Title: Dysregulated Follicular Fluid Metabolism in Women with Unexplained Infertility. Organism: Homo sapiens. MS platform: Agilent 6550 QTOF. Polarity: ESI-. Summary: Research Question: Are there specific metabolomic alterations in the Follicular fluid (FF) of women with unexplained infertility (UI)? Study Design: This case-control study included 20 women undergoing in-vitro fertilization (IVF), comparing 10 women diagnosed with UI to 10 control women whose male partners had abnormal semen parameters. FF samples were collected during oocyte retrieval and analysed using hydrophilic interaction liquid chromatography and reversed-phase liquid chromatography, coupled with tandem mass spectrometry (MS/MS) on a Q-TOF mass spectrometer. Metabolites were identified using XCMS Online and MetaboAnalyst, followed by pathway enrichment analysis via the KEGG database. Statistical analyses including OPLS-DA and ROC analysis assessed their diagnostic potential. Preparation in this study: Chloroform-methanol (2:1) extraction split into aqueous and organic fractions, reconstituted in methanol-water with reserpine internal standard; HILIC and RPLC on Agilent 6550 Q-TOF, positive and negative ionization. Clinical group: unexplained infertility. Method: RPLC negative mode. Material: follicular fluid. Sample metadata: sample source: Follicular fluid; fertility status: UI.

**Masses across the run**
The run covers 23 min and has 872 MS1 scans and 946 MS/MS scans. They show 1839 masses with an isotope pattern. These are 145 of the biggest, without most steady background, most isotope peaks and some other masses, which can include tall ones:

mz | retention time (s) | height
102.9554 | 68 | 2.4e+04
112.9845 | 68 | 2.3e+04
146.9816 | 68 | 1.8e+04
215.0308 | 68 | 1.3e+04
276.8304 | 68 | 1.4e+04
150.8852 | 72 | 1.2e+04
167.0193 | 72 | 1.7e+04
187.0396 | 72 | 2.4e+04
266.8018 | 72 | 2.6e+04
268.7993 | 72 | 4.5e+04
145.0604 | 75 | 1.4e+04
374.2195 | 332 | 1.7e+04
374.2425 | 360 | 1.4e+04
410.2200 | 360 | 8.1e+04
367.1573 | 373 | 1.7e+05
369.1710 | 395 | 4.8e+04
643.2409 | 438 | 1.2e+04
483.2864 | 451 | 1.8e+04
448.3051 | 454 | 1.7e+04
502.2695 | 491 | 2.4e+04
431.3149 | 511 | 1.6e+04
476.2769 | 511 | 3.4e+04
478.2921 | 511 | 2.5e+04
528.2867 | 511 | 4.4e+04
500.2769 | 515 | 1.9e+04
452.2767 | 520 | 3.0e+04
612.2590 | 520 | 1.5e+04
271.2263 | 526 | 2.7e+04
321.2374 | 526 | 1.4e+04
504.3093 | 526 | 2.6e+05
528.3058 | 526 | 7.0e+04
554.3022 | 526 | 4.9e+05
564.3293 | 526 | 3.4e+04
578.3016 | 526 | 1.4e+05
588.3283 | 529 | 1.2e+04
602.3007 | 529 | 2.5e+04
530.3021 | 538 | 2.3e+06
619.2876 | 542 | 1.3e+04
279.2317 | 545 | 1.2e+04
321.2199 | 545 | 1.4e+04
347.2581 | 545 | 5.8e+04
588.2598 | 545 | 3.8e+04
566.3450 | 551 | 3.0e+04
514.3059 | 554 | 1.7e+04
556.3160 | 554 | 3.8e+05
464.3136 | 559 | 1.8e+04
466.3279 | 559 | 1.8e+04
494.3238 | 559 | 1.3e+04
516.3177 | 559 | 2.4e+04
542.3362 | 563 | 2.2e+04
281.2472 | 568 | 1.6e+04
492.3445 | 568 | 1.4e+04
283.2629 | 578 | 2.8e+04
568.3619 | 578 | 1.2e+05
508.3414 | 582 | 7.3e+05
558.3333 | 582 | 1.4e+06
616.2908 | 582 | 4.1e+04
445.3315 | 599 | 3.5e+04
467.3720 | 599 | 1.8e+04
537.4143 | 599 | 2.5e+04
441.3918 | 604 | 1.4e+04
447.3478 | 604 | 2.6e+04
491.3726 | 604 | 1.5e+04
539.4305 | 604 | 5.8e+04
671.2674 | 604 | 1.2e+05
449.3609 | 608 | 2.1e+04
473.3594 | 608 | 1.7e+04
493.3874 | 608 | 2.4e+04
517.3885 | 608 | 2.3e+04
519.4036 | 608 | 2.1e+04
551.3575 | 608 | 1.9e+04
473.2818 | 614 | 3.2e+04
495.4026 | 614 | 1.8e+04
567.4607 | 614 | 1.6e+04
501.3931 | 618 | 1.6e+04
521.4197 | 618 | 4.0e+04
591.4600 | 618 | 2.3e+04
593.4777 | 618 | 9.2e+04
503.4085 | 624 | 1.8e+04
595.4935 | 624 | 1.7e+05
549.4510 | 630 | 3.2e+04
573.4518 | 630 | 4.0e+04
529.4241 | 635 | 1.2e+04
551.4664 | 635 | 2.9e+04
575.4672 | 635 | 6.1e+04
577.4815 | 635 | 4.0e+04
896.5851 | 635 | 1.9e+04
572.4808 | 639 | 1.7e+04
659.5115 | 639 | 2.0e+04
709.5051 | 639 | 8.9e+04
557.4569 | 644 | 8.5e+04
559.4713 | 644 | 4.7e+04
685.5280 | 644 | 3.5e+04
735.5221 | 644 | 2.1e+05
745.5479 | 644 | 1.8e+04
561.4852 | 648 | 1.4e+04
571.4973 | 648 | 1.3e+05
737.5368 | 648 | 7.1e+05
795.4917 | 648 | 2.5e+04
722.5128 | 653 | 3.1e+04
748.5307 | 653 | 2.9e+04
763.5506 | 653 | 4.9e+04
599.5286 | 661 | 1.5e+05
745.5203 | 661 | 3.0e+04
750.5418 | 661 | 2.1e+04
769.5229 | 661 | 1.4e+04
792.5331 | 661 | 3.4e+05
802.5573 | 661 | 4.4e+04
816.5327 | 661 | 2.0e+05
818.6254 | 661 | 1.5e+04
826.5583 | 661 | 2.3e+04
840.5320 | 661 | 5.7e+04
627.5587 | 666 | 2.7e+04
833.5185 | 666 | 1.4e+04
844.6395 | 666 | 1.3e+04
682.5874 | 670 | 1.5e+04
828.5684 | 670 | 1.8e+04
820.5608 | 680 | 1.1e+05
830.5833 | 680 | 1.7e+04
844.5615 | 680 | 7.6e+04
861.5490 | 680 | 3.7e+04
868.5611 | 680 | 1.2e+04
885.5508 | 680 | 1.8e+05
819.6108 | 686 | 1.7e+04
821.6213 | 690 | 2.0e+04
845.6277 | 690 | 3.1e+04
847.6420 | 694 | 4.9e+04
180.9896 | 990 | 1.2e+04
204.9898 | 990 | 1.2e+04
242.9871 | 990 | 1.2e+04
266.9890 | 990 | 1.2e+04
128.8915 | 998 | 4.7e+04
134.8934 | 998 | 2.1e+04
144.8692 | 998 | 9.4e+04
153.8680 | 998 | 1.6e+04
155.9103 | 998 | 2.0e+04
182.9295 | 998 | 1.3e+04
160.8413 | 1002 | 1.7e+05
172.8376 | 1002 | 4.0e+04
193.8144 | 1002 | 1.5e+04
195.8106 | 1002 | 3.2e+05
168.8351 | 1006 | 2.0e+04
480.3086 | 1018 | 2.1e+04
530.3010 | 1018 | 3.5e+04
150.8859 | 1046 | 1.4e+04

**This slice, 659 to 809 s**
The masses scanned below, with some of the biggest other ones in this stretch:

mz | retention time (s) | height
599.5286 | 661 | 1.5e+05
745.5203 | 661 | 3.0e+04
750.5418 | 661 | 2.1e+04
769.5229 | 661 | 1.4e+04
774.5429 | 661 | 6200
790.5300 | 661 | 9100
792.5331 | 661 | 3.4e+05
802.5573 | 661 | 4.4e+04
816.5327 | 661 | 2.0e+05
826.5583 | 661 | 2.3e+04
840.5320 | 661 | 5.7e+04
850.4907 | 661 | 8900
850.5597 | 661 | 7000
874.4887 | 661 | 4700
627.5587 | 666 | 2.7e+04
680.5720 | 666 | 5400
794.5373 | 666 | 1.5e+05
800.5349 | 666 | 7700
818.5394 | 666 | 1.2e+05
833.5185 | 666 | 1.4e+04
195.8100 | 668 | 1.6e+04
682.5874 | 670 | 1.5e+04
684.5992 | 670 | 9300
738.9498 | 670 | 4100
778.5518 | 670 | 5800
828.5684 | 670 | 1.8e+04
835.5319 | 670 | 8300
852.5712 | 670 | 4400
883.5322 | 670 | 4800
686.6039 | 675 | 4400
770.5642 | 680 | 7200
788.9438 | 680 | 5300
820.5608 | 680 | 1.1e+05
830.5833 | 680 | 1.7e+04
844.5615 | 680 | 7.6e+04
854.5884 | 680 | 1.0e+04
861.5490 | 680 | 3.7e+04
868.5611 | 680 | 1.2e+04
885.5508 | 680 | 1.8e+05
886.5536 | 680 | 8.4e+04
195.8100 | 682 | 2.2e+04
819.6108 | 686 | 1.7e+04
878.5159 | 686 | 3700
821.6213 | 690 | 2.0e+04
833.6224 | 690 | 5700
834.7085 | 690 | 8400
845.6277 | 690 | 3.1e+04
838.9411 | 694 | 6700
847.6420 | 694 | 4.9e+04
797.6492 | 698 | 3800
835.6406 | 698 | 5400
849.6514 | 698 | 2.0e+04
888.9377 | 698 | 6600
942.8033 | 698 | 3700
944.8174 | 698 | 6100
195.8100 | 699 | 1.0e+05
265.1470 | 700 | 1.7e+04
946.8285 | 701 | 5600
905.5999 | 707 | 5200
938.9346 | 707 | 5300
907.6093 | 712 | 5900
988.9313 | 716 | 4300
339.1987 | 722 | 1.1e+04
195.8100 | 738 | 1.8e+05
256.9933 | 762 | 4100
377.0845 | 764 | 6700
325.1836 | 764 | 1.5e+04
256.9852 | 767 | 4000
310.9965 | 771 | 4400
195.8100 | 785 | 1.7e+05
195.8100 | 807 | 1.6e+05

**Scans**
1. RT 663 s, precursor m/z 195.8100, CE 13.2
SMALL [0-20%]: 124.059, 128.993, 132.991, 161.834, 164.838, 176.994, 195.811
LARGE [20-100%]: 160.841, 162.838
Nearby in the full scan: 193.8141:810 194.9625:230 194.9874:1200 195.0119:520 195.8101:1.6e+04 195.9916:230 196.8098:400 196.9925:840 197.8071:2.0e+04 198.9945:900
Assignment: Likely inorganic or metal-containing ion. Confidence 0.80.

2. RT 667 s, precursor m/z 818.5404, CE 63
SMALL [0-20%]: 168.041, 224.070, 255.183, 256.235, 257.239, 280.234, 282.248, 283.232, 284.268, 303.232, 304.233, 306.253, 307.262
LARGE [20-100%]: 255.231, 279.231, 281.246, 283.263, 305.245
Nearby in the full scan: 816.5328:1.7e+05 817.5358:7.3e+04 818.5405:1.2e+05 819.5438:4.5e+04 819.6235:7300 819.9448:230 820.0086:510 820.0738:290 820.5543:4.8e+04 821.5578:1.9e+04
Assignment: Ion formula probably C44H82ClNO8P-. Confidence 0.54.
Fragment ions:
307.262: C20H35O2-
305.245: C20H33O2-
303.232: C20H31O2-
283.263: C18H35O2-
281.246: C18H33O2-
279.231: C18H31O2-
255.231: C16H31O2-
224.070: C14H10NO2-

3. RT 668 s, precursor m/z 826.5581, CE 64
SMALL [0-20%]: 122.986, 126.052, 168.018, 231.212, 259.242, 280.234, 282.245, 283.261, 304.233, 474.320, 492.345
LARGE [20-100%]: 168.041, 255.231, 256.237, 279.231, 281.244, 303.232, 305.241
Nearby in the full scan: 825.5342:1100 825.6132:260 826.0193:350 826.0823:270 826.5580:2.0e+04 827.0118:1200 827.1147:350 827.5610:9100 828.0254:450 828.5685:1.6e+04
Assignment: Ion formula probably C45H81NO10P-. Confidence 0.84. Likely class: Glycerophospholipids.
Fragment ions:
474.320: C28H44NO5-
303.232: C20H31O2-
283.261: C18H35O2-
279.231: C18H31O2-
259.242: C19H31-
255.231: C16H31O2-
168.041: C4H11NO4P-

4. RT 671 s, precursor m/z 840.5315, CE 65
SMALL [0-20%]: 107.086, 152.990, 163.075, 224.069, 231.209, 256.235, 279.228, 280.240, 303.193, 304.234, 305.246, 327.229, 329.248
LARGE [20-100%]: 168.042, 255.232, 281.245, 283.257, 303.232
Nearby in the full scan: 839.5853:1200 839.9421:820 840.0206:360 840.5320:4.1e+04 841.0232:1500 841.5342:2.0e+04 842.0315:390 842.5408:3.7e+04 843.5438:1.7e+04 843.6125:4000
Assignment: Ion formula probably C45H79NO11P-. Confidence 0.53.
Fragment ions:
305.246: C20H33O2-
303.232: C20H31O2-
303.193: C19H27O3-
281.245: C18H33O2-
255.232: C16H31O2-
231.209: C17H27-
224.069: C14H10NO2-
168.042: C4H11NO4P-
163.075: C10H11O2-
107.086: C8H11-

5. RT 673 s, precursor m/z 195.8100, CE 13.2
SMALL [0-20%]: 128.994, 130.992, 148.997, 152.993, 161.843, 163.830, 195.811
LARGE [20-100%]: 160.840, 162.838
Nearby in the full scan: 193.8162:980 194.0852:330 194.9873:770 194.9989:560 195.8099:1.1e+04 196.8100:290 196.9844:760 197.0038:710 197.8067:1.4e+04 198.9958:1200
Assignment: Likely inorganic or metal-containing ion. Confidence 0.80.

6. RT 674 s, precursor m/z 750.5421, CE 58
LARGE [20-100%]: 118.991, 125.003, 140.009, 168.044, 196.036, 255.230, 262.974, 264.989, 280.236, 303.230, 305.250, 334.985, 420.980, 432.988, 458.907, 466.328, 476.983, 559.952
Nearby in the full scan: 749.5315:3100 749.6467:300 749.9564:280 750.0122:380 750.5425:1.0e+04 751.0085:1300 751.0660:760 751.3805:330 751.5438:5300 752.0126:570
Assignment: Ion formula probably C43H77NO7P-. This scan alone may not settle the call.

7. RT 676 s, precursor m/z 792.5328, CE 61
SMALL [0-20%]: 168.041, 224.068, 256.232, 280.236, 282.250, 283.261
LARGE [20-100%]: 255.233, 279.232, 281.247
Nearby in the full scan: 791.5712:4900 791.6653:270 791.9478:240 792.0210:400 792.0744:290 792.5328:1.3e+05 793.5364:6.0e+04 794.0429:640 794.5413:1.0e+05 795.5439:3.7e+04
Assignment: Ion formula probably C41H79NO11P-. This spectrum alone may not be enough to confirm it. Confidence 0.60.
Fragment ions:
281.247: C18H33O2-
279.232: C18H31O2-
224.068: C7H15NO5P-
168.041: C4H11NO4P-

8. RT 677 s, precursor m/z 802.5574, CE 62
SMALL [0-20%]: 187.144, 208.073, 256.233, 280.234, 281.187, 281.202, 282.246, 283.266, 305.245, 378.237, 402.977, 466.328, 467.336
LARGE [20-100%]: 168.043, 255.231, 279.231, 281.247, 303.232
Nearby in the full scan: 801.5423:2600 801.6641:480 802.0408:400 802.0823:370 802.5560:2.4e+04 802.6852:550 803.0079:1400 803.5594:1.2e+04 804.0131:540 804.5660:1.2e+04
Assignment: Likely the lipid PC 34:2 (C42H80NO8P, [M+HCOO]-). Confidence 0.89.
Fragment ions:
467.336: C27H47O6-
466.328: C23H49NO6P-
378.237: C18H37NO5P-
305.245: C20H33O2-
303.232: C20H31O2-
281.247: C18H33O2-
281.187: C13H30O4P-
279.231: C18H31O2-
255.231: C16H31O2-
208.073: C7H15NO4P-
168.043: C4H11NO4P-

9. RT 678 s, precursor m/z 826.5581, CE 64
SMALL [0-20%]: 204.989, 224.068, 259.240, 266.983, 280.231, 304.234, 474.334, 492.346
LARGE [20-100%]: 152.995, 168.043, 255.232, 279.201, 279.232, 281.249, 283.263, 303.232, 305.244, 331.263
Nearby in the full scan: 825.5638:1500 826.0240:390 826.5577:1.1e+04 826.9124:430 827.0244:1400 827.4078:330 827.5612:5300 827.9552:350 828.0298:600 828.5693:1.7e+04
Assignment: Ion formula probably C45H81NO10P-. Confidence 0.84.
Fragment ions:
474.334: C25H49NO5P-
331.263: C22H35O2-
305.244: C20H33O2-
303.232: C20H31O2-
283.263: C18H35O2-
279.232: C18H31O2-
259.240: C19H31-
255.232: C16H31O2-
224.068: C7H15NO5P-
204.989: C6H6O6P-
152.995: C3H6O5P-

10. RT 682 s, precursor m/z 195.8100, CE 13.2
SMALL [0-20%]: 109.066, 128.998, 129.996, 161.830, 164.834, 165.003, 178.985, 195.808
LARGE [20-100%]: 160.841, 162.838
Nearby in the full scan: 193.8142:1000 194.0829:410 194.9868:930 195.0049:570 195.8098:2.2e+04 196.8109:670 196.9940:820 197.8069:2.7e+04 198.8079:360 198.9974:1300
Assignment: Likely inorganic or metal-containing ion. Confidence 0.80.

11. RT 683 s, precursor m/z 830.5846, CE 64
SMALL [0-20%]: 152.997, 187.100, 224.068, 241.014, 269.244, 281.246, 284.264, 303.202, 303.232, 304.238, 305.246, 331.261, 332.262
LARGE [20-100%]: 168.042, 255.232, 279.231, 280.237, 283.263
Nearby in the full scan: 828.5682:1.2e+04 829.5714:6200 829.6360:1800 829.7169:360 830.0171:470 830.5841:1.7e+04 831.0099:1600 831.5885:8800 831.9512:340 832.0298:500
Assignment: Likely the lipid PC 36:2 (C44H84NO8P, [M+HCOO]-). Confidence 0.74.
Fragment ions:
331.261: C22H35O2-
305.246: C20H33O2-
303.232: C20H31O2-
283.263: C18H35O2-
281.246: C18H33O2-
279.231: C18H31O2-
255.232: C16H31O2-
224.068: C7H15NO5P-
168.042: C4H11NO4P-

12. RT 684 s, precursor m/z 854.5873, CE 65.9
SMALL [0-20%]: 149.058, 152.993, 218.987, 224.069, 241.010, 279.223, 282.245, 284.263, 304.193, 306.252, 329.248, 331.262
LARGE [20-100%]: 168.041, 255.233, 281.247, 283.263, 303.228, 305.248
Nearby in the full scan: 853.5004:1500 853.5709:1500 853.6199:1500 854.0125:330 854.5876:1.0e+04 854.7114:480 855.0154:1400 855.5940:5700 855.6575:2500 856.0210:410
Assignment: A weak lead: PC 38:4, C46H84NO8P, [M+HCOO]-. Confidence 0.58.
Fragment ions:
331.262: C22H35O2-
305.248: C20H33O2-
283.263: C18H35O2-
281.247: C18H33O2-
241.010: C6H10O8P-
224.069: C14H10NO2-
168.041: C4H11NO4P-

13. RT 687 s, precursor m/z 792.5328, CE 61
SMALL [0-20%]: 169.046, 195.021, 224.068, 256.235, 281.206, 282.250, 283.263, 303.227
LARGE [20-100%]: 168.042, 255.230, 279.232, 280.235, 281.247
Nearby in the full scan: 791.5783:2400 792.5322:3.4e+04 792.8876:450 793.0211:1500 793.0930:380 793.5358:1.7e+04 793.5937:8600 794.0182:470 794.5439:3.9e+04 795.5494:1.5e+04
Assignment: Elutes with scan 8, and the two masses fit one molecule, C42H80NO8P, as [M+HCOO]- there and [M+Cl]- here. Going by this scan only: Ion formula probably C41H79NO11P-. This spectrum alone may not be enough to confirm it. Confidence 0.72.
Fragment ions:
283.263: C18H35O2-
281.247: C18H33O2-
279.232: C18H31O2-
255.230: C16H31O2-
168.042: C4H11NO4P-

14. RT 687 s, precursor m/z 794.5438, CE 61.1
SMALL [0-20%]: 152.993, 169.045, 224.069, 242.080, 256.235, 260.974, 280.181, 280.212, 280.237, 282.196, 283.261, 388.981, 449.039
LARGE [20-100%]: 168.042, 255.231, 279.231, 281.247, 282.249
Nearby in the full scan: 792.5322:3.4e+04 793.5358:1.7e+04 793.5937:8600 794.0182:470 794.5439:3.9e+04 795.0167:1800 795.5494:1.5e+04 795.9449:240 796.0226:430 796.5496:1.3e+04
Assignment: A weak lead: PC 34:1, C42H82NO8P, [M+Cl]-. Confidence 0.50.
Fragment ions:
283.261: C18H35O2-
281.247: C18H33O2-
279.231: C18H31O2-
255.231: C16H31O2-

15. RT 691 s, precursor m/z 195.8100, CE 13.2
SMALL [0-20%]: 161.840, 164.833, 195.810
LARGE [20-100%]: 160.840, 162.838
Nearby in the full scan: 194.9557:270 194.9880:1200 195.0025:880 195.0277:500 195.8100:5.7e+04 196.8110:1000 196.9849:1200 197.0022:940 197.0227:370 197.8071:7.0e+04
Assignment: Likely inorganic or metal-containing ion. Confidence 0.80.

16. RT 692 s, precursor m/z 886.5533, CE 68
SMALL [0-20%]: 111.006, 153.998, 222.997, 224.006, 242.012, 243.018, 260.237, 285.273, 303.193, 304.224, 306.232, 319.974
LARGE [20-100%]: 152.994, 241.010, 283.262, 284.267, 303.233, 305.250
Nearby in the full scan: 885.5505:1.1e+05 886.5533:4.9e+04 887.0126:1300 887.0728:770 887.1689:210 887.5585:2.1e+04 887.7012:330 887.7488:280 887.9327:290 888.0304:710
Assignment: Likely the lipid PS 44:8 (C50H82NO10P, [M-H]-). Confidence 0.75.
Fragment ions:
304.224: C19H30NO2-
303.193: C19H27O3-
283.262: C18H35O2-
260.237: C18H30N-
241.010: C6H10O8P-
152.994: C3H6O5P-

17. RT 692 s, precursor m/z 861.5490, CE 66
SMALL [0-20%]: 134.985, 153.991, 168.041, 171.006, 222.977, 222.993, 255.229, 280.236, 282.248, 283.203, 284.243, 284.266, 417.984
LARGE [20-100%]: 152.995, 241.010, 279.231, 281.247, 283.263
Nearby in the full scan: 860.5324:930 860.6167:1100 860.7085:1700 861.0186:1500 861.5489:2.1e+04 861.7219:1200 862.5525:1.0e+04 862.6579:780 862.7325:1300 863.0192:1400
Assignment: Likely formula C45H83O13P ([M-H]-, ion C45H82O13P-). This scan alone may not settle the call. Confidence 0.88.
Fragment ions:
283.263: C18H35O2-
281.247: C18H33O2-
279.231: C18H31O2-
241.010: C6H10O8P-
152.995: C3H6O5P-
134.985: C3H4O4P-

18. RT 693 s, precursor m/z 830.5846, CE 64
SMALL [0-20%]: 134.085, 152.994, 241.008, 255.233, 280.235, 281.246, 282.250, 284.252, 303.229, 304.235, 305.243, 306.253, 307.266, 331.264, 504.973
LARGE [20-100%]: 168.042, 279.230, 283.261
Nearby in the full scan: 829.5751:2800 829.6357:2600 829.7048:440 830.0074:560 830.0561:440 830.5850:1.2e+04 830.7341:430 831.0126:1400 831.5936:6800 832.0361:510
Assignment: Likely the lipid PC 36:2 (C44H84NO8P, [M+HCOO]-). Confidence 0.74.
Fragment ions:
303.229: C20H31O2-
283.261: C18H35O2-
281.246: C18H33O2-
279.230: C18H31O2-
168.042: C4H11NO4P-

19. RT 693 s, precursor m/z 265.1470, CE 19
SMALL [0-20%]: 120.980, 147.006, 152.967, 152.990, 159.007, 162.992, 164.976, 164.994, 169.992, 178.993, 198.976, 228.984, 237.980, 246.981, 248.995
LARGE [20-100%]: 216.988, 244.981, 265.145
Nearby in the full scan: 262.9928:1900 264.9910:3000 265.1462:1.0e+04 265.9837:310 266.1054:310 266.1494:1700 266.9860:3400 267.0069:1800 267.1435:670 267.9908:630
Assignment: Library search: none. No confident formula.

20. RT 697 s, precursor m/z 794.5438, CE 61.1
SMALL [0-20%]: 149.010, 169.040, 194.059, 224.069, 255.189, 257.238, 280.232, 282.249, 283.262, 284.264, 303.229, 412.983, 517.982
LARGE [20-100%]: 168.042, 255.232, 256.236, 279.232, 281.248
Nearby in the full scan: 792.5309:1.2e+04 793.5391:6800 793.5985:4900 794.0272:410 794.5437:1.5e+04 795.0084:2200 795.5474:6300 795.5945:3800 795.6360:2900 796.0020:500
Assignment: Ion formula probably C42H82ClNO8P-. Confidence 0.57.
Fragment ions:
303.229: C20H31O2-
283.262: C18H35O2-
281.248: C18H33O2-
279.232: C18H31O2-
255.232: C16H31O2-
224.069: C14H10NO2-

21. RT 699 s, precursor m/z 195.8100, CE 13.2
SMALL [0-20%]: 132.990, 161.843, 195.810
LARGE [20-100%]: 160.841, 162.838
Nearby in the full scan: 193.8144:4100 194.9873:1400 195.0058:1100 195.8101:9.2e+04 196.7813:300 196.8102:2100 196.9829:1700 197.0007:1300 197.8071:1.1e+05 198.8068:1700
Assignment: Likely inorganic or metal-containing ion. Confidence 0.80.

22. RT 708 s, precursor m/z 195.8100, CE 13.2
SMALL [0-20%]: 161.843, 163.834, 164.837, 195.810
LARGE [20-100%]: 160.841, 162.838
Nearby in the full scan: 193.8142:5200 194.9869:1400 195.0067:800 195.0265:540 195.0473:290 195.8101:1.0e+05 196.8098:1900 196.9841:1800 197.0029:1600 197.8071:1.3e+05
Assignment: Likely inorganic or metal-containing ion. Confidence 0.80.

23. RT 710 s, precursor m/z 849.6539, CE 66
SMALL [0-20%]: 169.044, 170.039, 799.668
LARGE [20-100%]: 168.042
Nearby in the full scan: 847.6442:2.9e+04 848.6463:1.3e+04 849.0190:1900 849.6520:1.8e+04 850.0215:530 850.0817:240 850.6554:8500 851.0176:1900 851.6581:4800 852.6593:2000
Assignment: A weak lead: SM 42:1;O2, C47H95N2O6P, [M+Cl]-. Confidence 0.53.

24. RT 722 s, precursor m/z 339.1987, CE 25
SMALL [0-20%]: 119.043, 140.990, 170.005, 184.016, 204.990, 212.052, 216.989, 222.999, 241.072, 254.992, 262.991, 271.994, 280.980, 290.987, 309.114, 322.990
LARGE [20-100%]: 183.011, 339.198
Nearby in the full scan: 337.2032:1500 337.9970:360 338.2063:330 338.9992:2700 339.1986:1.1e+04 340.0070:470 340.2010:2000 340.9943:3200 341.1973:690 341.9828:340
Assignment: Ion formula probably C19H31O3S-. Confidence 0.59.
Fragment ions:
339.198: C19H31O3S- (precursor)
183.011: C8H7O3S- (loss of C11H24)
Structure candidates for C19H32O3S [M-H]-, most likely first:
4-tridecylbenzenesulfonic acid, CCCCCCCCCCCCCc1ccc(S(=O)(=O)O)cc1, p=21%
other, p=79%

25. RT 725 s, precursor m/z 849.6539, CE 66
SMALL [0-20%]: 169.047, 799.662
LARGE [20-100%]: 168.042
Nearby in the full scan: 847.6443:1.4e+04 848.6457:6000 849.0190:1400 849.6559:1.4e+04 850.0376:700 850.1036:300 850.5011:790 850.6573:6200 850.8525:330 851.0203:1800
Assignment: A weak lead: SM 42:1;O2, C47H95N2O6P, [M+Cl]-. Confidence 0.53.

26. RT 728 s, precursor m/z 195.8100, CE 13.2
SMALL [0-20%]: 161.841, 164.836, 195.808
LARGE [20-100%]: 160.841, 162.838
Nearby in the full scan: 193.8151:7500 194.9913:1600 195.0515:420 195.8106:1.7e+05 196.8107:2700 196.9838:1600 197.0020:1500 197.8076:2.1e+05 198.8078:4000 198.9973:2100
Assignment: Likely inorganic or metal-containing ion. Confidence 0.80.

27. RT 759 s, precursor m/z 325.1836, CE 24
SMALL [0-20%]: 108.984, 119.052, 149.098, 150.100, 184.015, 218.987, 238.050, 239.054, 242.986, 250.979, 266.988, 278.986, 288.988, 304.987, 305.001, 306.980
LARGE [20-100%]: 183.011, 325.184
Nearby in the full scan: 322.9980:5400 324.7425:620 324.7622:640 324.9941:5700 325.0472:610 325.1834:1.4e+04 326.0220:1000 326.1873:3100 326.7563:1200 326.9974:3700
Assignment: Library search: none. Tentative formulas, best first: C18H29O3S- 0.10.

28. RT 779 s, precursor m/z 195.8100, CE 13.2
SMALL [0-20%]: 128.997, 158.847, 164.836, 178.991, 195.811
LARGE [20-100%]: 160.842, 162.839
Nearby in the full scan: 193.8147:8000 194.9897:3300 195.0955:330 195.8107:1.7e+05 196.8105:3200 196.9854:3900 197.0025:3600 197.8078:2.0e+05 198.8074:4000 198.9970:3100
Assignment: Likely inorganic or metal-containing ion. Confidence 0.80.

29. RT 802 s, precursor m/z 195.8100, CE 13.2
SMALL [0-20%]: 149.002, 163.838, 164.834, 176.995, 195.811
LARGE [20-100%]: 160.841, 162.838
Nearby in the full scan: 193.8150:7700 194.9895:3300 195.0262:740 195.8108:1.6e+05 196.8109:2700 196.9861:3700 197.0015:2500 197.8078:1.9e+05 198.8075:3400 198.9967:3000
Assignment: Likely inorganic or metal-containing ion. Confidence 0.80.

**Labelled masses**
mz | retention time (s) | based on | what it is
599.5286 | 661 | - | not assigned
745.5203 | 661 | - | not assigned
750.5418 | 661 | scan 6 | tentatively C43H77NO7P-
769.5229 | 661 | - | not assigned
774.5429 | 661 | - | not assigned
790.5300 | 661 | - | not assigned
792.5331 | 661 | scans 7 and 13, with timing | tentatively C41H79NO11P-, though it may just be [M+Cl]- of the molecule that gives 802.5573 (likely PC 34:2)
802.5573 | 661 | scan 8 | likely PC 34:2, C42H80NO8P [M+HCOO]-
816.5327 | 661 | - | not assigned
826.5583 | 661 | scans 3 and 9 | tentatively C45H81NO10P-
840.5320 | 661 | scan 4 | tentatively C45H79NO11P-
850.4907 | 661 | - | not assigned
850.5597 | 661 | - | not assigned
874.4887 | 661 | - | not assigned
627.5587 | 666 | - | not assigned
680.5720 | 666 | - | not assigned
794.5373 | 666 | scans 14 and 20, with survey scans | probably an isotope peak of 792.5331, and not the ion that its scan alone suggests
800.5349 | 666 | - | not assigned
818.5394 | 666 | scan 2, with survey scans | probably an isotope peak of 816.5327, and not the ion that its scan alone suggests
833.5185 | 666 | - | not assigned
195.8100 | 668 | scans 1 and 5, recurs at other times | probably an inorganic or metal-containing ion (perhaps background, or a peak's tail)
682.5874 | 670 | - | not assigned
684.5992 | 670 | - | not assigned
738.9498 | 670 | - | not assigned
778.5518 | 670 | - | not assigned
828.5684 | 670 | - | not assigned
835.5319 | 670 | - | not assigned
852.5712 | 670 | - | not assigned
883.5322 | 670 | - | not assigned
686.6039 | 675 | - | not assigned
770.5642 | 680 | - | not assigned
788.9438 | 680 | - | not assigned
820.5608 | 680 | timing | probably [M+Cl]- of the molecule that gives 830.5833 (likely PC 36:2)
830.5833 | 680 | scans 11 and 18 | likely PC 36:2, C44H84NO8P [M+HCOO]-
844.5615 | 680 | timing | probably [M+Cl]- of the molecule that gives 854.5884 (tentatively PC 38:4)
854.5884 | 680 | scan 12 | tentatively PC 38:4, C46H84NO8P [M+HCOO]-
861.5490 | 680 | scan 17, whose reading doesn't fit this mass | not assigned
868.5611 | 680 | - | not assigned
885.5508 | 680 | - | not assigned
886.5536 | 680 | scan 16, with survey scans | probably an isotope peak of 885.5508, and not the ion that its scan alone suggests
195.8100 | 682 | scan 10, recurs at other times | probably an inorganic or metal-containing ion (perhaps background, or a peak's tail)
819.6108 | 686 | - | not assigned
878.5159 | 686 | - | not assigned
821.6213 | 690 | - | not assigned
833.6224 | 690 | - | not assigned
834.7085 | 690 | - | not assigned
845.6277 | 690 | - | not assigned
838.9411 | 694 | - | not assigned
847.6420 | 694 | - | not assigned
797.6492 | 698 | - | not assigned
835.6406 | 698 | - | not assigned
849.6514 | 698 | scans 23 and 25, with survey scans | probably an isotope peak of 847.6420, and not the ion that its scan alone suggests
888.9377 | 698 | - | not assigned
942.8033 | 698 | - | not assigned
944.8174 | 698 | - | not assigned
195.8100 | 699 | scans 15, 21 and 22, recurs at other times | probably an inorganic or metal-containing ion (perhaps background, or a peak's tail)
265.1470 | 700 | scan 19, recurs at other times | not assigned (perhaps background, or a peak's tail)
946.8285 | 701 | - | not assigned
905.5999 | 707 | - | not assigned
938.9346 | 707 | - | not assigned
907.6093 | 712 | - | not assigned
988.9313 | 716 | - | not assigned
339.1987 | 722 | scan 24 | tentatively C19H31O3S-
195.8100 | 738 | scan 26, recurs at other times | probably an inorganic or metal-containing ion (perhaps background, or a peak's tail)
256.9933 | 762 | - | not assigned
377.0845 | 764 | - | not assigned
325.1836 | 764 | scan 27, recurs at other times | not assigned (perhaps background, or a peak's tail)
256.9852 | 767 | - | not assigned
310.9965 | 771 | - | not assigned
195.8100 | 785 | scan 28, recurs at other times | probably an inorganic or metal-containing ion (perhaps background, or a peak's tail)
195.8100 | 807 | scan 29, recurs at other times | probably an inorganic or metal-containing ion (perhaps background, or a peak's tail)

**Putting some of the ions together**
- At 680 s, 2 masses probably come from one molecule, likely PC 36:2 (C44H84NO8P): 830.5833 [M+HCOO]- and 820.5608 [M+Cl]-.
- At 680 s, 2 masses probably come from one molecule, tentatively PC 38:4 (C46H84NO8P): 854.5884 [M+HCOO]- and 844.5615 [M+Cl]-.